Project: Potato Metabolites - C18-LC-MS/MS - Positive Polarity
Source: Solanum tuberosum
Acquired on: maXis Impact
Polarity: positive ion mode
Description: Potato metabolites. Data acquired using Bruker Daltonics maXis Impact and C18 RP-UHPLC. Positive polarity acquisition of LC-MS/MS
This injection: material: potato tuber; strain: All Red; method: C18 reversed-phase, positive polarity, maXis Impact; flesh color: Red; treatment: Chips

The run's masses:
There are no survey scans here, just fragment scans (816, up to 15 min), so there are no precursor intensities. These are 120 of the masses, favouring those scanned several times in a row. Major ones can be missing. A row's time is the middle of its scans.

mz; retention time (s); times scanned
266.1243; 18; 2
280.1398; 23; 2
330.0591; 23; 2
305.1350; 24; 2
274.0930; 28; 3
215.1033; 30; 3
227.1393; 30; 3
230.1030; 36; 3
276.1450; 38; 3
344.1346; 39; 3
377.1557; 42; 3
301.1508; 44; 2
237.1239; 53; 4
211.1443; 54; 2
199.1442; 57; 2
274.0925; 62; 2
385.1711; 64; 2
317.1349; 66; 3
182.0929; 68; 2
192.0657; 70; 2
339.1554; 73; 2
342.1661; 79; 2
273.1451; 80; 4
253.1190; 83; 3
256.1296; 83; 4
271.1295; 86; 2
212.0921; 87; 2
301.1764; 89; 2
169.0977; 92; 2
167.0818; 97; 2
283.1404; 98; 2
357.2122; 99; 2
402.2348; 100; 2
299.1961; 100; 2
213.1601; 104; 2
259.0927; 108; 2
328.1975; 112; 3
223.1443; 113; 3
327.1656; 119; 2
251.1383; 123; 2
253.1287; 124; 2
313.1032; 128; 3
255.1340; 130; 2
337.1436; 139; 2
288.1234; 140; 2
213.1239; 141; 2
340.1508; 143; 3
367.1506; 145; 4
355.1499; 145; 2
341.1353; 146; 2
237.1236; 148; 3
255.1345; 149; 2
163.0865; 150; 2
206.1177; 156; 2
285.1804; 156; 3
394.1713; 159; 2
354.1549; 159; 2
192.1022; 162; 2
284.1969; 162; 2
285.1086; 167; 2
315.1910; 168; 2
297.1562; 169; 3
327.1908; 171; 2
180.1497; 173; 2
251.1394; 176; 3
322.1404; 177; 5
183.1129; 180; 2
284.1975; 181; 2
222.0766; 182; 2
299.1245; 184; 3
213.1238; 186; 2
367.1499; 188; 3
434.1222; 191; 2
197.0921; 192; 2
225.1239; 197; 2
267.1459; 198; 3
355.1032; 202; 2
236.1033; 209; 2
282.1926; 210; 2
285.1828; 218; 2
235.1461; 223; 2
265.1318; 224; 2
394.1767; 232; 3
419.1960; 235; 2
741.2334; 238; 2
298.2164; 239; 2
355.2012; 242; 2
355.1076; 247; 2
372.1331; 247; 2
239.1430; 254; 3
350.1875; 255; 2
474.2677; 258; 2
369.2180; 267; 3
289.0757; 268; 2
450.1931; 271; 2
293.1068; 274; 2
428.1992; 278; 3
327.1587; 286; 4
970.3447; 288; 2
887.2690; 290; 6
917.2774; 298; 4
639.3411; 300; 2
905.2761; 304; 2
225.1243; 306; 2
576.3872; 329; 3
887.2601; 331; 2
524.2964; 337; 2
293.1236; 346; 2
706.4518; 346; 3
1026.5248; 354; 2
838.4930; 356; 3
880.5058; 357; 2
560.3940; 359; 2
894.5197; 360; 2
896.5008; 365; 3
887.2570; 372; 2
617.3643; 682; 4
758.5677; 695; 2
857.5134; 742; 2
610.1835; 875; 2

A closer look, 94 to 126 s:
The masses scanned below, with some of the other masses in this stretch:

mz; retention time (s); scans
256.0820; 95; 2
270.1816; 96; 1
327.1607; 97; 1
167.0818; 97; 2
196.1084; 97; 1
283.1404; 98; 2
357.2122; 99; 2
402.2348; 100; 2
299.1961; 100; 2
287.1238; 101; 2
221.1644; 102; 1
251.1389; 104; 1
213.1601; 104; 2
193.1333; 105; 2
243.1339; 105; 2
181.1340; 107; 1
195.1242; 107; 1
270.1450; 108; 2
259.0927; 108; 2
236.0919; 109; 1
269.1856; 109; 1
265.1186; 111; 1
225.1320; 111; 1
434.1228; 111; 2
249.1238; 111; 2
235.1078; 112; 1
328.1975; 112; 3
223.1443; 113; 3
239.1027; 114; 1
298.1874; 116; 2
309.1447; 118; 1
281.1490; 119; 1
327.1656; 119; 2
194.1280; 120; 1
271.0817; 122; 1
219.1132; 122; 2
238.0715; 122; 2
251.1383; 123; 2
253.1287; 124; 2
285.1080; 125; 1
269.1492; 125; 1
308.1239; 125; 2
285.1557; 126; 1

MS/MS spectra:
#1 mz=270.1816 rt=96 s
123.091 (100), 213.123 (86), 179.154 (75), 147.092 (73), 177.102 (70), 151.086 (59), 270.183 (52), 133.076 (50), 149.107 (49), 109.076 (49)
Formula only (level 4): C13H23N3O3, [M+H]+.
Fragment ions: 270.183 C13H24N3O3+ (precursor); 213.123 C10H17N2O3+ (loss of C3H7N); 179.154 C11H19N2+ (loss of C2H5NO3); 177.102 C10H13N2O+; 151.086 C8H11N2O+; 149.107 C9H13N2+; 147.092 C9H11N2+; 133.076 C8H9N2+; 123.091 C7H11N2+; 109.076 C6H9N2+

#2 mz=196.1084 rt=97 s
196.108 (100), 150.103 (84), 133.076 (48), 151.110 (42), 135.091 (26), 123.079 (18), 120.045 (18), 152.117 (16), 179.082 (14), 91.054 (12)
Likely formula C9H13N3O2 ([M+H]+, ion C9H14N3O2+).
Fragment ions: 196.108 C9H14N3O2+ (precursor); 179.082 C9H11N2O2+ (loss of NH3); 151.110 C8H13N3+•; 150.103 C8H12N3+ (loss of CH2O2); 135.091 C8H11N2+ (loss of CH3NO2); 133.076 C8H9N2+ (loss of CH5NO2); 123.079 C6H9N3+•; 120.045 C7H6NO+ (loss of C2H8N2O); 91.054 C7H7+

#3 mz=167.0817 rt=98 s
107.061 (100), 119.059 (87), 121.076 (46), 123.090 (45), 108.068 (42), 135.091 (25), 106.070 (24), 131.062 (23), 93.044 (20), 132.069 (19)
Likely formula C8H10N2O2 ([M+H]+, ion C8H11N2O2+).

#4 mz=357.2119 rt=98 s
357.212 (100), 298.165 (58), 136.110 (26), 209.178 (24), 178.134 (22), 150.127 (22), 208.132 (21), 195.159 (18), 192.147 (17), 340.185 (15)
Mass differences fit NH3 to 340.185, C6H10O5 to 195.159. No formula scored well. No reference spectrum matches.

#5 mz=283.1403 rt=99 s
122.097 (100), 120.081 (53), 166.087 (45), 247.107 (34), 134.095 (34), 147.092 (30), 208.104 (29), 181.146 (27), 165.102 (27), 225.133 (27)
Small ions: 122.097 C8H12N+, 120.081 C8H10N+. Candidate ion formulas, none certain: C12H19N4O4+ 0.21. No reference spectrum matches.

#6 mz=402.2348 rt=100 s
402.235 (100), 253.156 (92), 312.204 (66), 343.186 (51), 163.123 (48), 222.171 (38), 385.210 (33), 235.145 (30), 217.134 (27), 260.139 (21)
Likely formula C17H31N5O6 ([M+H]+, ion C17H32N5O6+).
Fragment ions: 402.235 C17H32N5O6+ (precursor); 385.210 C17H29N4O6+ (loss of NH3); 343.186 C16H27N2O6+ (loss of CH5N3); 260.139 C14H18N3O2+; 235.145 C13H19N2O2+; 222.171 C11H20N5+; 217.134 C13H17N2O+; 163.123 C10H15N2+

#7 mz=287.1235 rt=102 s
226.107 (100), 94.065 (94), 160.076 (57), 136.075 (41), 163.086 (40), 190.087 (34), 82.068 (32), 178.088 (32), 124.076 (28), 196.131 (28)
Best ion formula, uncertain: C12H19N2O6+.
Fragment ions: 226.107 C11H16NO4+ (loss of CH3NO2); 190.087 C11H12NO2+; 163.086 C9H11N2O+; 160.076 C10H10NO+; 136.075 C8H10NO+; 124.076 C7H10NO+; 94.065 C6H8N+
Possible structures (probability): NC(=O)C1CC=CC1=NC1C(O)OC(CO)C(O)C1O as [M+H]+ 0.19; 6-anilino-3,4,5-trihydroxyoxane-2-carboxylic acid, O=C(O)C1OC(Nc2ccccc2)C(O)C(O)C1O as [M+NH4]+ 0.04; something else 0.77

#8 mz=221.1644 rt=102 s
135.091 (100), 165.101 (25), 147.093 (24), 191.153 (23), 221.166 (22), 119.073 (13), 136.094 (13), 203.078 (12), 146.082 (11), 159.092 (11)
Likely formula C13H20N2O ([M+H]+, ion C13H21N2O+).
Fragment ions: 221.166 C13H21N2O+ (precursor); 191.153 C12H19N2+ (loss of CH2O); 165.101 C9H13N2O+ (loss of C4H8); 159.092 C10H11N2+; 135.091 C8H11N2+ (loss of C5H10O); 119.073 C8H9N+•

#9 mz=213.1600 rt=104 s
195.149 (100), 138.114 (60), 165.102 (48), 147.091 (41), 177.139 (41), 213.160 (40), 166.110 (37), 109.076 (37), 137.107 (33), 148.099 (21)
Ion formula C11H21N2O2+; adduct and structure open. Class: Azoles.
Fragment ions: 213.160 C11H21N2O2+ (precursor); 195.149 C11H19N2O+ (loss of H2O); 177.139 C11H17N2+ (loss of 2 H2O); 166.110 C9H14N2O+•; 165.102 C9H13N2O+; 148.099 C9H12N2+•; 147.091 C9H11N2+; 137.107 C8H13N2+ (loss of C3H8O2); 109.076 C6H9N2+

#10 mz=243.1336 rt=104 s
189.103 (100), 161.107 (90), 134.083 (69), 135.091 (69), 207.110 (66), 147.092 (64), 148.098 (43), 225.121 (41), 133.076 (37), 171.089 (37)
Likely formula C11H18N2O4 ([M+H]+, ion C11H19N2O4+). Class: Diazines.
Fragment ions: 225.121 C11H17N2O3+ (loss of H2O); 189.103 C11H13N2O+ (loss of 3 H2O); 161.107 C10H13N2+; 148.098 C9H12N2+•; 147.092 C9H11N2+; 135.091 C8H11N2+; 134.083 C8H10N2+•; 133.076 C8H9N2+

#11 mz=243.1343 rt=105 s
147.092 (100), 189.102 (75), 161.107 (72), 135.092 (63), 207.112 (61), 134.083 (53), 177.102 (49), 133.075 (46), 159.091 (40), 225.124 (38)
Likely formula C11H18N2O4 ([M+H]+, ion C11H19N2O4+). Class: Diazines.
Fragment ions: 225.124 C11H17N2O3+ (loss of H2O); 207.112 C11H15N2O2+ (loss of 2 H2O); 189.102 C11H13N2O+ (loss of 3 H2O); 177.102 C10H13N2O+; 161.107 C10H13N2+; 159.091 C10H11N2+; 147.092 C9H11N2+; 135.092 C8H11N2+; 134.083 C8H10N2+•; 133.075 C8H9N2+

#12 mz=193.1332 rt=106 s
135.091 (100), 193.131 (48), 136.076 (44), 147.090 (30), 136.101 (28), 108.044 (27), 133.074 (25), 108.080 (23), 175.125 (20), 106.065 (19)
Likely formula C11H16N2O ([M+H]+, ion C11H17N2O+).

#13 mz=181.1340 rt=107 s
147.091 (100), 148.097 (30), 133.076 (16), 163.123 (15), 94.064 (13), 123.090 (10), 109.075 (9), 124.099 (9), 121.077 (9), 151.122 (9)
Likely formula C10H16N2O ([M+H]+, ion C10H17N2O+).
Fragment ions: 163.123 C10H15N2+ (loss of H2O); 151.122 C9H15N2+ (loss of CH2O); 147.091 C9H11N2+; 133.076 C8H9N2+

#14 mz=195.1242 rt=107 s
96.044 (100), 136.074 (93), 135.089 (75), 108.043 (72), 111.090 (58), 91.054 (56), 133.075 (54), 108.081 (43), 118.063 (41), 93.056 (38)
Small ions: 133.075 C8H9N2+, 108.081 C7H10N+. No formula scored well. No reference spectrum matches.

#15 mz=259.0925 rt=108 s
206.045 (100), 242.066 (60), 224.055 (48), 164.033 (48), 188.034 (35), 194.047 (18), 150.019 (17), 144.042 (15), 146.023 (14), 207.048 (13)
Likely formula C10H11NO6 ([M+NH4]+, ion C10H15N2O6+).
Fragment ions: 242.066 C10H12NO6+ (loss of NH3); 224.055 C10H10NO5+ (loss of H2O + NH3); 206.045 C10H8NO4+ (loss of 2 H2O + NH3); 188.034 C10H6NO3+; 164.033 C8H6NO3+; 150.019 C7H4NO3+

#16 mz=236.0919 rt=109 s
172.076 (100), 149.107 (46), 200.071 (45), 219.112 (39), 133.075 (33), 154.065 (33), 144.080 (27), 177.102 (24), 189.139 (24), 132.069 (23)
Ion formula C12H14NO4+; adduct and structure open.

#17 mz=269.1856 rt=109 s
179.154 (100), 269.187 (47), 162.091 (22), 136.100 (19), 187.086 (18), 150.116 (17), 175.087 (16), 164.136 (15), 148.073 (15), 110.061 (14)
Small ions: 110.061 C6H8NO+. Candidate ion formulas, none certain: C14H25N2O3+ 0.15. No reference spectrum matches.

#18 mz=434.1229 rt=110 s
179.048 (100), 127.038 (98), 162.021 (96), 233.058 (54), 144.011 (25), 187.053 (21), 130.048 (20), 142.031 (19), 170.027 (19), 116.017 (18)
Likely formula C16H23N3O9S ([M+H]+, ion C16H24N3O9S+). Class: Carboxylic acids and derivatives.
Fragment ions: 170.027 C7H8NO2S+; 162.021 C5H8NO3S+; 144.011 C5H6NO2S+; 142.031 C6H8NOS+; 127.038 C6H7O3+; 116.017 C4H6NOS+

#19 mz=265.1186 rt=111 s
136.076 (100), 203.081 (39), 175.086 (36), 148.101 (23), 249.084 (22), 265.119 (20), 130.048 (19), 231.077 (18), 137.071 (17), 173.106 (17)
Likely formula C13H16N2O4 ([M+H]+, ion C13H17N2O4+).
Fragment ions: 265.119 C13H17N2O4+ (precursor); 231.077 C12H11N2O3+; 203.081 C11H11N2O2+ (loss of C2H6O2); 175.086 C10H11N2O+ (loss of C3H6O3); 173.106 C11H13N2+ (loss of C2H4O4); 137.071 C7H9N2O+; 136.076 C8H10NO+

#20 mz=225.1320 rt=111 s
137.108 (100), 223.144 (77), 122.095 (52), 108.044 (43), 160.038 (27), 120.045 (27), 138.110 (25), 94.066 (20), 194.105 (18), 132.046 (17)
No formula scored well. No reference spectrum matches.

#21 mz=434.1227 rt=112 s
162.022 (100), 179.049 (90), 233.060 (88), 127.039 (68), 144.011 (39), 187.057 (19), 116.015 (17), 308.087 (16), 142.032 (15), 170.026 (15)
Likely formula C16H23N3O9S ([M+H]+, ion C16H24N3O9S+). Class: Carboxylic acids and derivatives.
Fragment ions: 308.087 C13H14N3O6+; 187.057 C12H11S+; 170.026 C7H8NO2S+; 162.022 C5H8NO3S+; 144.011 C5H6NO2S+; 142.032 C6H8NOS+; 127.039 C6H7O3+; 116.015 C4H6NOS+

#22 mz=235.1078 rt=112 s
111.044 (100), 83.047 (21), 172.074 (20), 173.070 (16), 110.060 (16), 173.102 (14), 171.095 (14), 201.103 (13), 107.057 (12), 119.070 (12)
Likely formula C12H14N2O3 ([M+H]+, ion C12H15N2O3+).
Fragment ions: 173.070 C10H9N2O+ (loss of C2H6O2); 119.070 C5H11O3+; 111.044 C6H7O2+; 110.060 C6H8NO+

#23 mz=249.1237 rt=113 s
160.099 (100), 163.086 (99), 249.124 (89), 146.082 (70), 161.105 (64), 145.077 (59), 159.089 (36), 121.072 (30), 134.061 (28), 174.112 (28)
Best ion formula, uncertain: C13H17N2O3+.

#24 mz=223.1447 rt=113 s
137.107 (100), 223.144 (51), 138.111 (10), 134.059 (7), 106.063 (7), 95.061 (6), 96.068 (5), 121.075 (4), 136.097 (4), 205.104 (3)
Ion formula C12H19N2O2+; adduct and structure open.
Fragment ions: 223.144 C12H19N2O2+ (precursor); 137.107 C8H13N2+ (loss of C4H6O2); 134.059 C8H8NO+ (loss of C4H11NO); 95.061 C5H7N2+

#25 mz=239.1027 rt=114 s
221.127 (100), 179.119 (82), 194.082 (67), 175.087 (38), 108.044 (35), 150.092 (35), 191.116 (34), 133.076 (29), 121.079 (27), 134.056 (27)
Best ion formula, uncertain: C11H15N2O4+.

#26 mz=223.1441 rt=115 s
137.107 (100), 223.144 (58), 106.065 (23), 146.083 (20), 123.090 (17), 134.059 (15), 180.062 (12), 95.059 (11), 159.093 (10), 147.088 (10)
Ion formula C12H19N2O2+; adduct and structure open.
Fragment ions: 223.144 C12H19N2O2+ (precursor); 159.093 C10H11N2+; 146.083 C9H10N2+•; 137.107 C8H13N2+ (loss of C4H6O2); 134.059 C8H8NO+ (loss of C4H11NO); 106.065 C7H8N+; 95.059 C5H7N2+

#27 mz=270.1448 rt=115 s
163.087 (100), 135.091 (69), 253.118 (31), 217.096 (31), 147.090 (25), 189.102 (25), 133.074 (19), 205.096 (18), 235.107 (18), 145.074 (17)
Likely formula C12H19N3O4 ([M+H]+, ion C12H20N3O4+).
Fragment ions: 253.118 C12H17N2O4+ (loss of NH3); 235.107 C12H15N2O3+ (loss of H2O + NH3); 217.096 C12H13N2O2+ (loss of 2 H2O + NH3); 205.096 C11H13N2O2+; 189.102 C11H13N2O+; 163.087 C9H11N2O+; 147.090 C9H11N2+; 135.091 C8H11N2+

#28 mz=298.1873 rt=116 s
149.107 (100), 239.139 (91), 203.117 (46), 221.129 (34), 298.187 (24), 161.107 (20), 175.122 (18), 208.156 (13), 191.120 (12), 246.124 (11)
Best ion formula, uncertain: C13H24N5O3+.
Fragment ions: 298.187 C13H24N5O3+ (precursor); 239.139 C12H19N2O3+ (loss of CH5N3); 221.129 C12H17N2O2+ (loss of CH7N3O); 208.156 C10H18N5+ (loss of C3H6O3); 203.117 C12H15N2O+; 175.122 C11H15N2+; 161.107 C10H13N2+; 149.107 C9H13N2+

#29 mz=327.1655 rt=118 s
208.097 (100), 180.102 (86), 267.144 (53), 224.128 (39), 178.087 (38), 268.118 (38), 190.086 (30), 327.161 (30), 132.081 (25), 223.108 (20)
Mass differences fit C2H4O2 to 267.144. Small ions: 132.081 C9H10N+. Candidate ion formulas, none certain: C14H23N4O5+ 0.09. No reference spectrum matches.

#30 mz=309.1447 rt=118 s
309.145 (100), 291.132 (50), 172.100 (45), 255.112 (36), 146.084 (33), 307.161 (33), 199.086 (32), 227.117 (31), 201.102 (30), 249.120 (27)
Likely formula C15H20N2O5 ([M+H]+, ion C15H21N2O5+).
Fragment ions: 309.145 C15H21N2O5+ (precursor); 291.132 C15H19N2O4+ (loss of H2O); 255.112 C15H15N2O2+ (loss of 3 H2O); 227.117 C14H15N2O+; 201.102 C12H13N2O+; 199.086 C12H11N2O+; 172.100 C11H12N2+•; 146.084 C9H10N2+•

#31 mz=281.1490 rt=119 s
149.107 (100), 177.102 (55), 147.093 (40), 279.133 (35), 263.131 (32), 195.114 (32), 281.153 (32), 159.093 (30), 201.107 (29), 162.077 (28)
Best ion formula, uncertain: C14H21N2O4+. The call may need more than this one scan.

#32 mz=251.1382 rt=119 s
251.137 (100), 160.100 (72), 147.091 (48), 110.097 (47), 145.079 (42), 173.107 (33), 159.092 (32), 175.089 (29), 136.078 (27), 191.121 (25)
Likely formula C13H18N2O3 ([M+H]+, ion C13H19N2O3+).

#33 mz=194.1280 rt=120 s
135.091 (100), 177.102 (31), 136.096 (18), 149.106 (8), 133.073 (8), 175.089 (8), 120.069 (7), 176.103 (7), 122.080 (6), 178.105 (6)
Likely formula C10H15N3O ([M+H]+, ion C10H16N3O+).
Fragment ions: 177.102 C10H13N2O+ (loss of NH3); 135.091 C8H11N2+ (loss of C2H5NO)
Possible structures for C10H15N3O [M+H]+ (probability): Sabcomeline, CON=C(C#N)C1CN2CCC1CC2 0.23; something else 0.77

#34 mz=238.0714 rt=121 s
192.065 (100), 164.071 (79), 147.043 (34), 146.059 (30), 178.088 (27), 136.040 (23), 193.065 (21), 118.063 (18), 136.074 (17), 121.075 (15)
Ion formula C11H12NO5+; adduct and structure open.
Fragment ions: 192.065 C10H10NO3+ (loss of CH2O2); 164.071 C9H10NO2+ (loss of C2H2O3); 146.059 C9H8NO+ (loss of C2H4O4); 136.074 C8H10NO+; 136.040 C7H6NO2+

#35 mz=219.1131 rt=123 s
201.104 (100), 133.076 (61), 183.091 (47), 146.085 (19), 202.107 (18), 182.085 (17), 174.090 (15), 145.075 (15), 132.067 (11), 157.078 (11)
Likely formula C12H14N2O2 ([M+H]+, ion C12H15N2O2+).
Fragment ions: 183.091 C12H11N2+ (loss of 2 H2O); 182.085 C12H10N2+•; 174.090 C11H12NO+ (loss of CH3NO); 146.085 C9H10N2+•; 145.075 C9H9N2+ (loss of C3H6O2); 133.076 C8H9N2+ (loss of C4H6O2)

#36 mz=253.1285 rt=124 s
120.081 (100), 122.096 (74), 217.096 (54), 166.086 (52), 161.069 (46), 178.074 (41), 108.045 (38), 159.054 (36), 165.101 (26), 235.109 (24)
Small ions: 122.096 C8H12N+, 120.081 C8H10N+. No formula scored well. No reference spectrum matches.

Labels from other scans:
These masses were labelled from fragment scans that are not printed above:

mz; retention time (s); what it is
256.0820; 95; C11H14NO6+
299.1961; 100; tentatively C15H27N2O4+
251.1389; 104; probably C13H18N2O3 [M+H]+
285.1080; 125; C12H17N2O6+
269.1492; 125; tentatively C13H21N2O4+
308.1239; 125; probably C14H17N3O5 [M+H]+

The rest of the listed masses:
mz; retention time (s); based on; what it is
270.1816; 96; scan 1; probably C13H23N3O3 [M+H]+
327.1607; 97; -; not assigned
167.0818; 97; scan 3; probably C8H10N2O2 [M+H]+
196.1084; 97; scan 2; probably C9H13N3O2 [M+H]+
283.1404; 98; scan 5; not assigned
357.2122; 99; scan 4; not assigned
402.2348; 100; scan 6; probably C17H31N5O6 [M+H]+
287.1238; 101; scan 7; tentatively C12H19N2O6+
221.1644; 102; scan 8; probably C13H20N2O [M+H]+
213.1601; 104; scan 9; C11H21N2O2+
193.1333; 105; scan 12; probably C11H16N2O [M+H]+
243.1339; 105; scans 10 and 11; probably C11H18N2O4 [M+H]+
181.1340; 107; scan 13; probably C10H16N2O [M+H]+
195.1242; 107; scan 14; not assigned
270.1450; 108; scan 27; probably C12H19N3O4 [M+H]+
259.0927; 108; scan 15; probably C10H11NO6 [M+NH4]+
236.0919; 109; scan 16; probably C12H14NO4+
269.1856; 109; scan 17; not assigned
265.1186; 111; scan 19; probably C13H16N2O4 [M+H]+
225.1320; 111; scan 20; not assigned
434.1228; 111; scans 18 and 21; probably C16H23N3O9S [M+H]+
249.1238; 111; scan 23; tentatively C13H17N2O3+
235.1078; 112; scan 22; probably C12H14N2O3 [M+H]+
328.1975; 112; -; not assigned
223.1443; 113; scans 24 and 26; C12H19N2O2+
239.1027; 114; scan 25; tentatively C11H15N2O4+
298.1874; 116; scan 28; tentatively C13H24N5O3+
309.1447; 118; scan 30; probably C15H20N2O5 [M+H]+
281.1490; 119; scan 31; tentatively C14H21N2O4+
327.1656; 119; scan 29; not assigned
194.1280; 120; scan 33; probably C10H15N3O [M+H]+
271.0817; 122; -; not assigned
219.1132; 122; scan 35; probably C12H14N2O2 [M+H]+
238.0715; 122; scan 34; C11H12NO5+
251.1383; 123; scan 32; probably C13H18N2O3 [M+H]+
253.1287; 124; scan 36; not assigned
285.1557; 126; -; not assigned